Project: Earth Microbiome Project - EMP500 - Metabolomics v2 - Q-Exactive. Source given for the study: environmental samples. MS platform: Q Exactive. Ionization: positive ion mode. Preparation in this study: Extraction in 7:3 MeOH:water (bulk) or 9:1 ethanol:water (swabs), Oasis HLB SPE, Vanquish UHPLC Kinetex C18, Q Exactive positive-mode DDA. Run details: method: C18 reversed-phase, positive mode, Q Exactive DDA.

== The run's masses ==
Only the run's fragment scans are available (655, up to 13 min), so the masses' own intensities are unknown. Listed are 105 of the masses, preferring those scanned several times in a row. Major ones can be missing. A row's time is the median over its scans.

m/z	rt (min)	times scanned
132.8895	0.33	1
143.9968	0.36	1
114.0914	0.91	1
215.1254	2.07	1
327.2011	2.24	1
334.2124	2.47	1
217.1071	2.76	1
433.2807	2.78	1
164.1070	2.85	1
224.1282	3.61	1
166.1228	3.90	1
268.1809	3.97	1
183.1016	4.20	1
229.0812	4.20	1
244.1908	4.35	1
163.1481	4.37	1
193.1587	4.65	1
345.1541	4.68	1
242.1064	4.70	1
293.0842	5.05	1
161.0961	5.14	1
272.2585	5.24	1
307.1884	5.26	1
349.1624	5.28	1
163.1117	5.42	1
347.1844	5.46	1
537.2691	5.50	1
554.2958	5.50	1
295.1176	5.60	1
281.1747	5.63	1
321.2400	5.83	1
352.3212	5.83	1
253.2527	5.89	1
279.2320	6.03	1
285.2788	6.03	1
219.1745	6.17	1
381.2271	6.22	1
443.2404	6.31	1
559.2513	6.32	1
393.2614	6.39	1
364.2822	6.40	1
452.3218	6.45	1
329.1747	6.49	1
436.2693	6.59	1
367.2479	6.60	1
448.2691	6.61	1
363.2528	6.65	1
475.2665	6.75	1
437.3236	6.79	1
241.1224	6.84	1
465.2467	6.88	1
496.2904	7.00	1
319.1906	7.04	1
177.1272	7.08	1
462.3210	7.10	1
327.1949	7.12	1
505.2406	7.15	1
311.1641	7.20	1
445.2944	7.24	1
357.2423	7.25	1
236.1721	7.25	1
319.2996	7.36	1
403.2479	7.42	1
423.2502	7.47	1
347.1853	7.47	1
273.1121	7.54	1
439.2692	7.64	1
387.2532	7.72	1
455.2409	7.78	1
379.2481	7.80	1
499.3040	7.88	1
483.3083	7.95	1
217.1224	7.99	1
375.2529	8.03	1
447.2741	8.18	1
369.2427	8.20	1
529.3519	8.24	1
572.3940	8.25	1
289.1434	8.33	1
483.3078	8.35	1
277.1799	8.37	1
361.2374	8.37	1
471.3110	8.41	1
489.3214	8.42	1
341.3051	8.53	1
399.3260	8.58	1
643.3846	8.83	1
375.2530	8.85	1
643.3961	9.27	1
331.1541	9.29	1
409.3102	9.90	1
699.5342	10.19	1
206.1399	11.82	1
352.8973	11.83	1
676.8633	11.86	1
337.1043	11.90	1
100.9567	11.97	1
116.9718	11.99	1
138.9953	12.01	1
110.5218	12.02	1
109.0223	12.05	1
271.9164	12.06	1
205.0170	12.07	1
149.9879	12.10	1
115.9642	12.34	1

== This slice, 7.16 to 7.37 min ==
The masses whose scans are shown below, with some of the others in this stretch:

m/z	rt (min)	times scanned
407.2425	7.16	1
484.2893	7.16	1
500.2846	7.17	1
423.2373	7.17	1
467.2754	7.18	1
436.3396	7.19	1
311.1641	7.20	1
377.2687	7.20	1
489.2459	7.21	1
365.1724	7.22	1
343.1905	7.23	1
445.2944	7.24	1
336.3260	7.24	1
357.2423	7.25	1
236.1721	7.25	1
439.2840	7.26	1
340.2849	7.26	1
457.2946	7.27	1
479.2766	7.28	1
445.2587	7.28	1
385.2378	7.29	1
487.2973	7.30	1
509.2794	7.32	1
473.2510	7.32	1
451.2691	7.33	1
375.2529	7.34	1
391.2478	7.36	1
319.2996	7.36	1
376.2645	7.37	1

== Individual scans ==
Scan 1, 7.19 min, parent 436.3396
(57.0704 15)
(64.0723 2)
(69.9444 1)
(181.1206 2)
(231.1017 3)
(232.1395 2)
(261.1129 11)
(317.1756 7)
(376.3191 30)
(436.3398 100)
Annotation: Best ion formula, uncertain: C24H47NNaO4+.
Peaks:
  436.3398 = precursor
  376.3191 = C22H43NNaO2+
  181.1206 = C9H18NaO2+
  57.0704 = C4H9+

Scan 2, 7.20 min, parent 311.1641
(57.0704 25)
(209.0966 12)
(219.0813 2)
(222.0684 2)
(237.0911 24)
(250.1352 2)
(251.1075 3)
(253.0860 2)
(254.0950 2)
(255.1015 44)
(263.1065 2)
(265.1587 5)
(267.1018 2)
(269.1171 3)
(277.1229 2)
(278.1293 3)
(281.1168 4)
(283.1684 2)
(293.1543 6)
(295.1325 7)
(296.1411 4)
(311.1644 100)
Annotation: Composition C20H23O3+; not identified further.
Peaks:
  311.1644 = precursor
  295.1325 = C19H19O3+
  293.1543 = C20H21O2+
  283.1684 = C19H23O2+
  281.1168 = C18H17O3+
  277.1229 = C19H17O2+
  269.1171 = C17H17O3+
  267.1018 = C17H15O3+
  265.1587 = C19H21O+
  263.1065 = C18H15O2+
  255.1015 = C16H15O3+
  253.0860 = C16H13O3+
  251.1075 = C17H15O2+
  237.0911 = C16H13O2+
  209.0966 = C15H13O+
  57.0704 = C4H9+

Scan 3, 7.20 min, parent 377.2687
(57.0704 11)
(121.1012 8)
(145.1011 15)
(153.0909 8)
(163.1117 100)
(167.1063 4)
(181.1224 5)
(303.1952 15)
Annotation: Composition C23H37O4+; not identified further.
Peaks:
  303.1952 = C19H27O3+
  181.1224 = C11H17O2+
  167.1063 = C10H15O2+
  163.1117 = C11H15O+
  153.0909 = C9H13O2+
  145.1011 = C11H13+
  121.1012 = C9H13+
  57.0704 = C4H9+

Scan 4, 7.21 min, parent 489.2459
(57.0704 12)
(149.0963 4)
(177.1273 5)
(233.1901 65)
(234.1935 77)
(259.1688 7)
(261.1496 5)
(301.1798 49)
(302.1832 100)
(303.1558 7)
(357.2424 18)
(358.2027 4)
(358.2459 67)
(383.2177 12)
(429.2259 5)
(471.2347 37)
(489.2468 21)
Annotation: Composition C25H38NaO8+; not identified further. This ion alone may not settle the call.

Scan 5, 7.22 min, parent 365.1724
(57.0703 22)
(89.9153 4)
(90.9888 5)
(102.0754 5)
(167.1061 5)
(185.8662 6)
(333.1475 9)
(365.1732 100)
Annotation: Best ion formula, uncertain: C21H26NaO4+.

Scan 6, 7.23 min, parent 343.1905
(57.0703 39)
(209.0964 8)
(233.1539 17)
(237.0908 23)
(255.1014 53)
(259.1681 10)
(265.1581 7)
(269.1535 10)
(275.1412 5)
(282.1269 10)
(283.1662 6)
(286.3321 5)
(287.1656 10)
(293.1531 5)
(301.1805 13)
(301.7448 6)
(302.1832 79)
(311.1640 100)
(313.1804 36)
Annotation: Best ion formula, uncertain: C21H27O4+.
Peaks:
  313.1804 = C20H25O3+
  311.1640 = C20H23O3+
  301.1805 = C19H25O3+
  293.1531 = C20H21O2+
  269.1535 = C18H21O2+
  265.1581 = C19H21O+
  255.1014 = C16H15O3+
  233.1539 = C15H21O2+
  209.0964 = C15H13O+
  57.0703 = C4H9+

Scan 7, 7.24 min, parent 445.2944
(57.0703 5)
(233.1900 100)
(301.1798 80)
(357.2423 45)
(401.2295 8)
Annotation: Likely formula C27H40O5 ([M+H]+, ion C27H41O5+). This scan alone may not settle the call.
Peaks:
  357.2423 = C23H33O3+
  301.1798 = C19H25O3+
  233.1900 = C16H25O+
  57.0703 = C4H9+

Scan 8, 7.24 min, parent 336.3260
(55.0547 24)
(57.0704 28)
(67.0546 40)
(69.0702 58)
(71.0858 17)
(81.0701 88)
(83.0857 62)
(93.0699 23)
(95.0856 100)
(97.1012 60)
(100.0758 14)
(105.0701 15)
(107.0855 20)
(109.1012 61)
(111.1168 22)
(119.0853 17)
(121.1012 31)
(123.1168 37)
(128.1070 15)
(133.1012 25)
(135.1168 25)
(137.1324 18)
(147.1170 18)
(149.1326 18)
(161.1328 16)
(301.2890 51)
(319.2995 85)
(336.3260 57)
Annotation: Likely formula C22H41NO ([M+H]+, ion C22H42NO+).
Peaks:
  336.3260 = precursor
  319.2995 = C22H39O+
  301.2890 = C22H37+
  161.1328 = C12H17+
  149.1326 = C11H17+
  147.1170 = C11H15+
  137.1324 = C10H17+
  135.1168 = C10H15+
  133.1012 = C10H13+
  128.1070 = C7H14NO+
  123.1168 = C9H15+
  121.1012 = C9H13+
  119.0853 = C9H11+
  111.1168 = C8H15+
  109.1012 = C8H13+
  107.0855 = C8H11+
  105.0701 = C8H9+
  100.0758 = C5H10NO+
  97.1012 = C7H13+
  95.0856 = C7H11+
  93.0699 = C7H9+
  83.0857 = C6H11+
  81.0701 = C6H9+
  71.0858 = C5H11+
  69.0702 = C5H9+
  67.0546 = C5H7+
  57.0704 = C4H9+
  55.0547 = C4H7+

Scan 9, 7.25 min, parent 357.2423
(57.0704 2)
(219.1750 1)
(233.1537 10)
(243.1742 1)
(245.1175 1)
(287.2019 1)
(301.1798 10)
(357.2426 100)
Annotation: Composition C23H33O3+; not identified further.
Peaks:
  357.2426 = precursor
  301.1798 = C19H25O3+
  245.1175 = C15H17O3+
  243.1742 = C17H23O+
  233.1537 = C15H21O2+
  219.1750 = C15H23O+
  57.0704 = C4H9+

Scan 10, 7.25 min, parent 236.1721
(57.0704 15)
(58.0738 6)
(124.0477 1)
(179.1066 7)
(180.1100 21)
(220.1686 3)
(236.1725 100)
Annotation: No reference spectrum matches. No formula scored well. Neutral losses: C4H8 to 180.1100. Small ions: 57.0704 C4H9+.

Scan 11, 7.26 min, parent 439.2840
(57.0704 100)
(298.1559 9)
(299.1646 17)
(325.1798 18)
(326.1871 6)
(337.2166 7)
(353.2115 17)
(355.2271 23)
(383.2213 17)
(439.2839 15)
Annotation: Best ion formula, uncertain: C28H39O4+.
Peaks:
  439.2839 = precursor
  383.2213 = C24H31O4+
  355.2271 = C23H31O3+
  353.2115 = C23H29O3+
  337.2166 = C23H29O2+
  325.1798 = C21H25O3+
  299.1646 = C19H23O3+
  57.0704 = C4H9+

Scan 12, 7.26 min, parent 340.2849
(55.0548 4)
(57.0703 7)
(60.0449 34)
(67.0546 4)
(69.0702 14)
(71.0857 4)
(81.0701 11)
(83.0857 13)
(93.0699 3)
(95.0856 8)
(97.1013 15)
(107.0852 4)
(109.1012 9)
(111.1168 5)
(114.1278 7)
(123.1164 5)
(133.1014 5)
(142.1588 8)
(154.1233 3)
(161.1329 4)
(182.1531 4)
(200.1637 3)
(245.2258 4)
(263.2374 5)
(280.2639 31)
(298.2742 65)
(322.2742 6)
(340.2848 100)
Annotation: Composition C20H38NO3+; not identified further.
Peaks:
  340.2848 = precursor
  322.2742 = C20H36NO2+
  298.2742 = C18H36NO2+
  280.2639 = C18H34NO+
  263.2374 = C18H31O+
  245.2258 = C18H29+
  200.1637 = C11H22NO2+
  182.1531 = C11H20NO+
  161.1329 = C12H17+
  154.1233 = C9H16NO+
  142.1588 = C9H20N+
  133.1014 = C10H13+
  123.1164 = C9H15+
  114.1278 = C7H16N+
  111.1168 = C8H15+
  109.1012 = C8H13+
  107.0852 = C8H11+
  97.1013 = C7H13+
  95.0856 = C7H11+
  93.0699 = C7H9+
  83.0857 = C6H11+
  81.0701 = C6H9+
  71.0857 = C5H11+
  69.0702 = C5H9+
  67.0546 = C5H7+
  60.0449 = C2H6NO+
  57.0703 = C4H9+
  55.0548 = C4H7+

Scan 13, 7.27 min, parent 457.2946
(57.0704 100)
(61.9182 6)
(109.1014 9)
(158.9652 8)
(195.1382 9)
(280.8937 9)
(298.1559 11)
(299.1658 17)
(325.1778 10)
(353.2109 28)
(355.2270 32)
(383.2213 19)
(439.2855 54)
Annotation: Composition C28H41O5+; not identified further.
Peaks:
  439.2855 = C28H39O4+
  383.2213 = C24H31O4+
  355.2270 = C23H31O3+
  353.2109 = C23H29O3+
  298.1559 = C19H22O3+•
  195.1382 = C12H19O2+
  109.1014 = C8H13+
  57.0704 = C4H9+

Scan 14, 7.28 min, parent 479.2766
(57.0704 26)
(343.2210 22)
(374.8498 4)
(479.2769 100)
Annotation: Best ion formula, uncertain: C28H40NaO5+. This ion alone may not settle the call.

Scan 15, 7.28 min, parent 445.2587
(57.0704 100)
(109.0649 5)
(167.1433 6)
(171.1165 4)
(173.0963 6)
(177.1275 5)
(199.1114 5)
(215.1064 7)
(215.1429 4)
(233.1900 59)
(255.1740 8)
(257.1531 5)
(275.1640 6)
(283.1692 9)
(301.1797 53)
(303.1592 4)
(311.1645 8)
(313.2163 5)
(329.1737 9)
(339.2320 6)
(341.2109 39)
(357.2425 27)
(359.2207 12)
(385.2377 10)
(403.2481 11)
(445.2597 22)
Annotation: Likely formula C26H36O6 ([M+H]+, ion C26H37O6+).
Chance of each structure for C26H36O6 [M+H]+:
  14% CCCCC(=O)OCC(=O)C1(O)CCC2C3CCC4=CC(=O)CCC4(C)C3C(=O)CC21C
  12% CC(C)(C)C(=O)OCC(=O)C1(O)CCC2C3CCC4=CC(=O)CCC4(C)C3C(=O)CC21C
  9% CC(C)(C)C(=O)OCC(=O)C1(O)CCC2C3CCC4=CC(=O)C=CC4(C)C3C(O)CC21C
  65% something else
Peaks:
  445.2597 = precursor
  403.2481 = C24H35O5+
  385.2377 = C24H33O4+
  359.2207 = C22H31O4+
  357.2425 = C23H33O3+
  341.2109 = C22H29O3+
  339.2320 = C23H31O2+
  329.1737 = C20H25O4+
  313.2163 = C21H29O2+
  311.1645 = C20H23O3+
  303.1592 = C18H23O4+
  301.1797 = C19H25O3+
  283.1692 = C19H23O2+
  275.1640 = C17H23O3+
  257.1531 = C17H21O2+
  255.1740 = C18H23O+
  233.1900 = C16H25O+
  215.1429 = C15H19O+
  215.1064 = C14H15O2+
  199.1114 = C14H15O+
  177.1275 = C12H17O+
  173.0963 = C12H13O+
  171.1165 = C13H15+
  167.1433 = C11H19O+
  109.0649 = C7H9O+
  57.0704 = C4H9+

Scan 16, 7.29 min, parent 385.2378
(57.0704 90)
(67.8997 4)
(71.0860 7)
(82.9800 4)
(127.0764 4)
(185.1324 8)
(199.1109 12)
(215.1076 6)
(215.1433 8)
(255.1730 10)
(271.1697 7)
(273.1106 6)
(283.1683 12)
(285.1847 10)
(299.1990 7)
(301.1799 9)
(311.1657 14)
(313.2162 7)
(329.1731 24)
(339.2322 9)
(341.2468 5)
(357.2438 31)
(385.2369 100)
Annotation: Composition C24H33O4+; not identified further.
Peaks:
  385.2369 = precursor
  341.2468 = C23H33O2+
  339.2322 = C23H31O2+
  313.2162 = C21H29O2+
  301.1799 = C19H25O3+
  285.1847 = C19H25O2+
  283.1683 = C19H23O2+
  271.1697 = C18H23O2+
  215.1433 = C15H19O+
  215.1076 = C14H15O2+
  199.1109 = C14H15O+
  185.1324 = C14H17+
  127.0764 = C7H11O2+
  71.0860 = C5H11+
  57.0704 = C4H9+

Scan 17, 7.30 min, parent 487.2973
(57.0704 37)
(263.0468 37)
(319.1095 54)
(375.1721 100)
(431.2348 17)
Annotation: Tentatively CC(C)(C)c1cc2c(c(C(C)(C)C)c1)OP(=O)(O)Oc1c(cc(C(C)(C)C)cc1C(C)(C)C)C2 (C29H43O4P, [M+H]+).
Chance of each structure for C29H43O4P [M+H]+:
  53% CC(C)(C)c1cc2c(c(C(C)(C)C)c1)OP(=O)(O)Oc1c(cc(C(C)(C)C)cc1C(C)(C)C)C2
  4% CC(C)(C)c1ccc2c(C(C)(C)C)c1Cc1c(C(C)(C)C)ccc(c1C(C)(C)C)OP(=O)(O)O2
  4% COP1(=O)Oc2c(cc(C(C)(C)C)cc2C(C)(C)C)-c2cc(C(C)(C)C)cc(C(C)(C)C)c2O1
  4% CC(C)(C)c1cc2c(c(C(C)(C)C)c1)Cc1c(cc(C(C)(C)C)cc1C(C)(C)C)OP(=O)(O)O2
  35% something else
Peaks:
  431.2348 = C25H36O4P+
  375.1721 = C21H28O4P+
  319.1095 = C17H20O4P+
  263.0468 = C13H12O4P+
  57.0704 = C4H9+

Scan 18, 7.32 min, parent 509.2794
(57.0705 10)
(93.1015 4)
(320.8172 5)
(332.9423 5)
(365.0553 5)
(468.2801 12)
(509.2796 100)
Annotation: Elutes with scan 17, and the two masses fit one molecule, C29H43O4P, as [M+H]+ there and [M+Na]+ here. Likely CC(C)(C)c1cc2c(c(C(C)(C)C)c1)OP(=O)(O)Oc1c(cc(C(C)(C)C)cc1C(C)(C)C)C2 (C29H43O4P, [M+Na]+).
Chance of each structure for C29H43O4P [M+Na]+:
  70% CC(C)(C)c1cc2c(c(C(C)(C)C)c1)OP(=O)(O)Oc1c(cc(C(C)(C)C)cc1C(C)(C)C)C2
  30% something else
Peaks:
  509.2796 = precursor
  468.2801 = C29H41O3P+•
  57.0705 = C4H9+ (piece *C(C)(C)C)

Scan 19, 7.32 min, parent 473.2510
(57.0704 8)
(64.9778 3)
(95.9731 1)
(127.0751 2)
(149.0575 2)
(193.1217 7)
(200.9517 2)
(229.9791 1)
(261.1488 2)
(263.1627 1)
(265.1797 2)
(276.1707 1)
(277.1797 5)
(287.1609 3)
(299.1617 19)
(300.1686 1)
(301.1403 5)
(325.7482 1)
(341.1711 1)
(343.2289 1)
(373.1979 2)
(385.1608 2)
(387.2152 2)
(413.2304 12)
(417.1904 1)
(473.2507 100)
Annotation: Likely formula C25H38O7 ([M+Na]+, ion C25H38NaO7+).
Peaks:
  473.2507 = precursor
  413.2304 = C23H34NaO5+
  387.2152 = C21H32NaO5+
  373.1979 = C20H30NaO5+
  301.1403 = C16H22NaO4+
  299.1617 = C17H24NaO3+
  287.1609 = C16H24NaO3+
  277.1797 = C17H25O3+
  265.1797 = C16H25O3+
  263.1627 = C14H24NaO3+
  261.1488 = C16H21O3+
  193.1217 = C12H17O2+
  149.0575 = C7H10NaO2+
  127.0751 = C7H11O2+
  57.0704 = C4H9+

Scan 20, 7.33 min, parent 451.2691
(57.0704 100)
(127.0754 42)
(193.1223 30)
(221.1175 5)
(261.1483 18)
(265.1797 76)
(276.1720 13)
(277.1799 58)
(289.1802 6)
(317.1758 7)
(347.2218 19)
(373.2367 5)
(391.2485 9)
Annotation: Appears at about the same time as scan 19, and the two masses fit one molecule, C25H38O7, as [M+Na]+ there and [M+H]+ here. So this ion is probably C25H39O7+.
Peaks:
  391.2485 = C23H35O5+
  373.2367 = C23H33O4+
  347.2218 = C21H31O4+
  317.1758 = C19H25O4+
  289.1802 = C18H25O3+
  277.1799 = C17H25O3+
  276.1720 = C17H24O3+•
  265.1797 = C16H25O3+
  261.1483 = C16H21O3+
  221.1175 = C13H17O3+
  193.1223 = C12H17O2+
  127.0754 = C7H11O2+
  57.0704 = C4H9+

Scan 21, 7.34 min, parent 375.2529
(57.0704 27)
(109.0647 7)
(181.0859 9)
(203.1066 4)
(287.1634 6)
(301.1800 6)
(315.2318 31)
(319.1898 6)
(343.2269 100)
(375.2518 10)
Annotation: Composition C23H35O4+; not identified further.
Peaks:
  375.2518 = precursor
  343.2269 = C22H31O3+
  319.1898 = C19H27O4+
  315.2318 = C21H31O2+
  301.1800 = C19H25O3+
  287.1634 = C18H23O3+
  203.1066 = C13H15O2+
  181.0859 = C10H13O3+
  109.0647 = C7H9O+
  57.0704 = C4H9+

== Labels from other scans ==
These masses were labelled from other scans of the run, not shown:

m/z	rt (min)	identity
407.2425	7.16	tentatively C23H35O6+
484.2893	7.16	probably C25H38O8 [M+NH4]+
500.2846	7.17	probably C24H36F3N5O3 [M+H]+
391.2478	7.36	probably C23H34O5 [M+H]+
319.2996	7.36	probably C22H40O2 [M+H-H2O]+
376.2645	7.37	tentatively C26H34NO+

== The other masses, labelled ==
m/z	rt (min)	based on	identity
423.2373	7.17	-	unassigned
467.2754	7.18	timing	probably [M+Na]+ of the molecule that gives 445.2944 (C27H40O5)
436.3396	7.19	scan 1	tentatively C24H47NNaO4+
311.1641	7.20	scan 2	C20H23O3+
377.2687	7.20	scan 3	C23H37O4+
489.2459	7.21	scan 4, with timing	probably [M+Na]+ of the molecule that gives 484.2893 (C25H38O8)
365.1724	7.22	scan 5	tentatively C21H26NaO4+
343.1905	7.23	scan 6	tentatively C21H27O4+
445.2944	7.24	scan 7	probably C27H40O5 [M+H]+
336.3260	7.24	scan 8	probably C22H41NO [M+H]+
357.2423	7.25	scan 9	C23H33O3+
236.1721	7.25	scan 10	unassigned
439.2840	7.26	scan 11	tentatively C28H39O4+
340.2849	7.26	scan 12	C20H38NO3+
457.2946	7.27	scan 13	C28H41O5+
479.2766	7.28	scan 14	tentatively C28H40NaO5+
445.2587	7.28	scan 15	probably C26H36O6 [M+H]+
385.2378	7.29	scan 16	C24H33O4+
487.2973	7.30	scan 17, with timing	probably [M+H]+ of the molecule that gives 509.2794 (C29H43O4P), usually a lab contaminant
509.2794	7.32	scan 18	likely CC(C)(C)c1cc2c(c(C(C)(C)C)c1)OP(=O)(O)Oc1c(cc(C(C)(C)C)cc1C(C)(C)C)C2, C29H43O4P [M+Na]+, usually a lab contaminant
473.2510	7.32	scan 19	probably C25H38O7 [M+Na]+
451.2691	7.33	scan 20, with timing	probably [M+H]+ of the molecule that gives 473.2510 (C25H38O7)
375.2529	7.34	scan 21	C23H35O4+

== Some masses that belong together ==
- At 7.16 min, 2 masses probably come from one molecule, C25H38O8: 484.2893 [M+NH4]+ and 489.2459 [M+Na]+.
- At 7.24 min, 2 masses probably come from one molecule, C27H40O5: 445.2944 [M+H]+ and 467.2754 [M+Na]+.
- At 7.32 min, 2 masses probably come from one molecule, likely CC(C)(C)c1cc2c(c(C(C)(C)C)c1)OP(=O)(O)Oc1c(cc(C(C)(C)C)cc1C(C)(C)C)C2 (C29H43O4P), usually a lab contaminant: 509.2794 [M+Na]+ and 487.2973 [M+H]+.
- At 7.32 min, 2 masses probably come from one molecule, C25H38O7: 473.2510 [M+Na]+ and 451.2691 [M+H]+.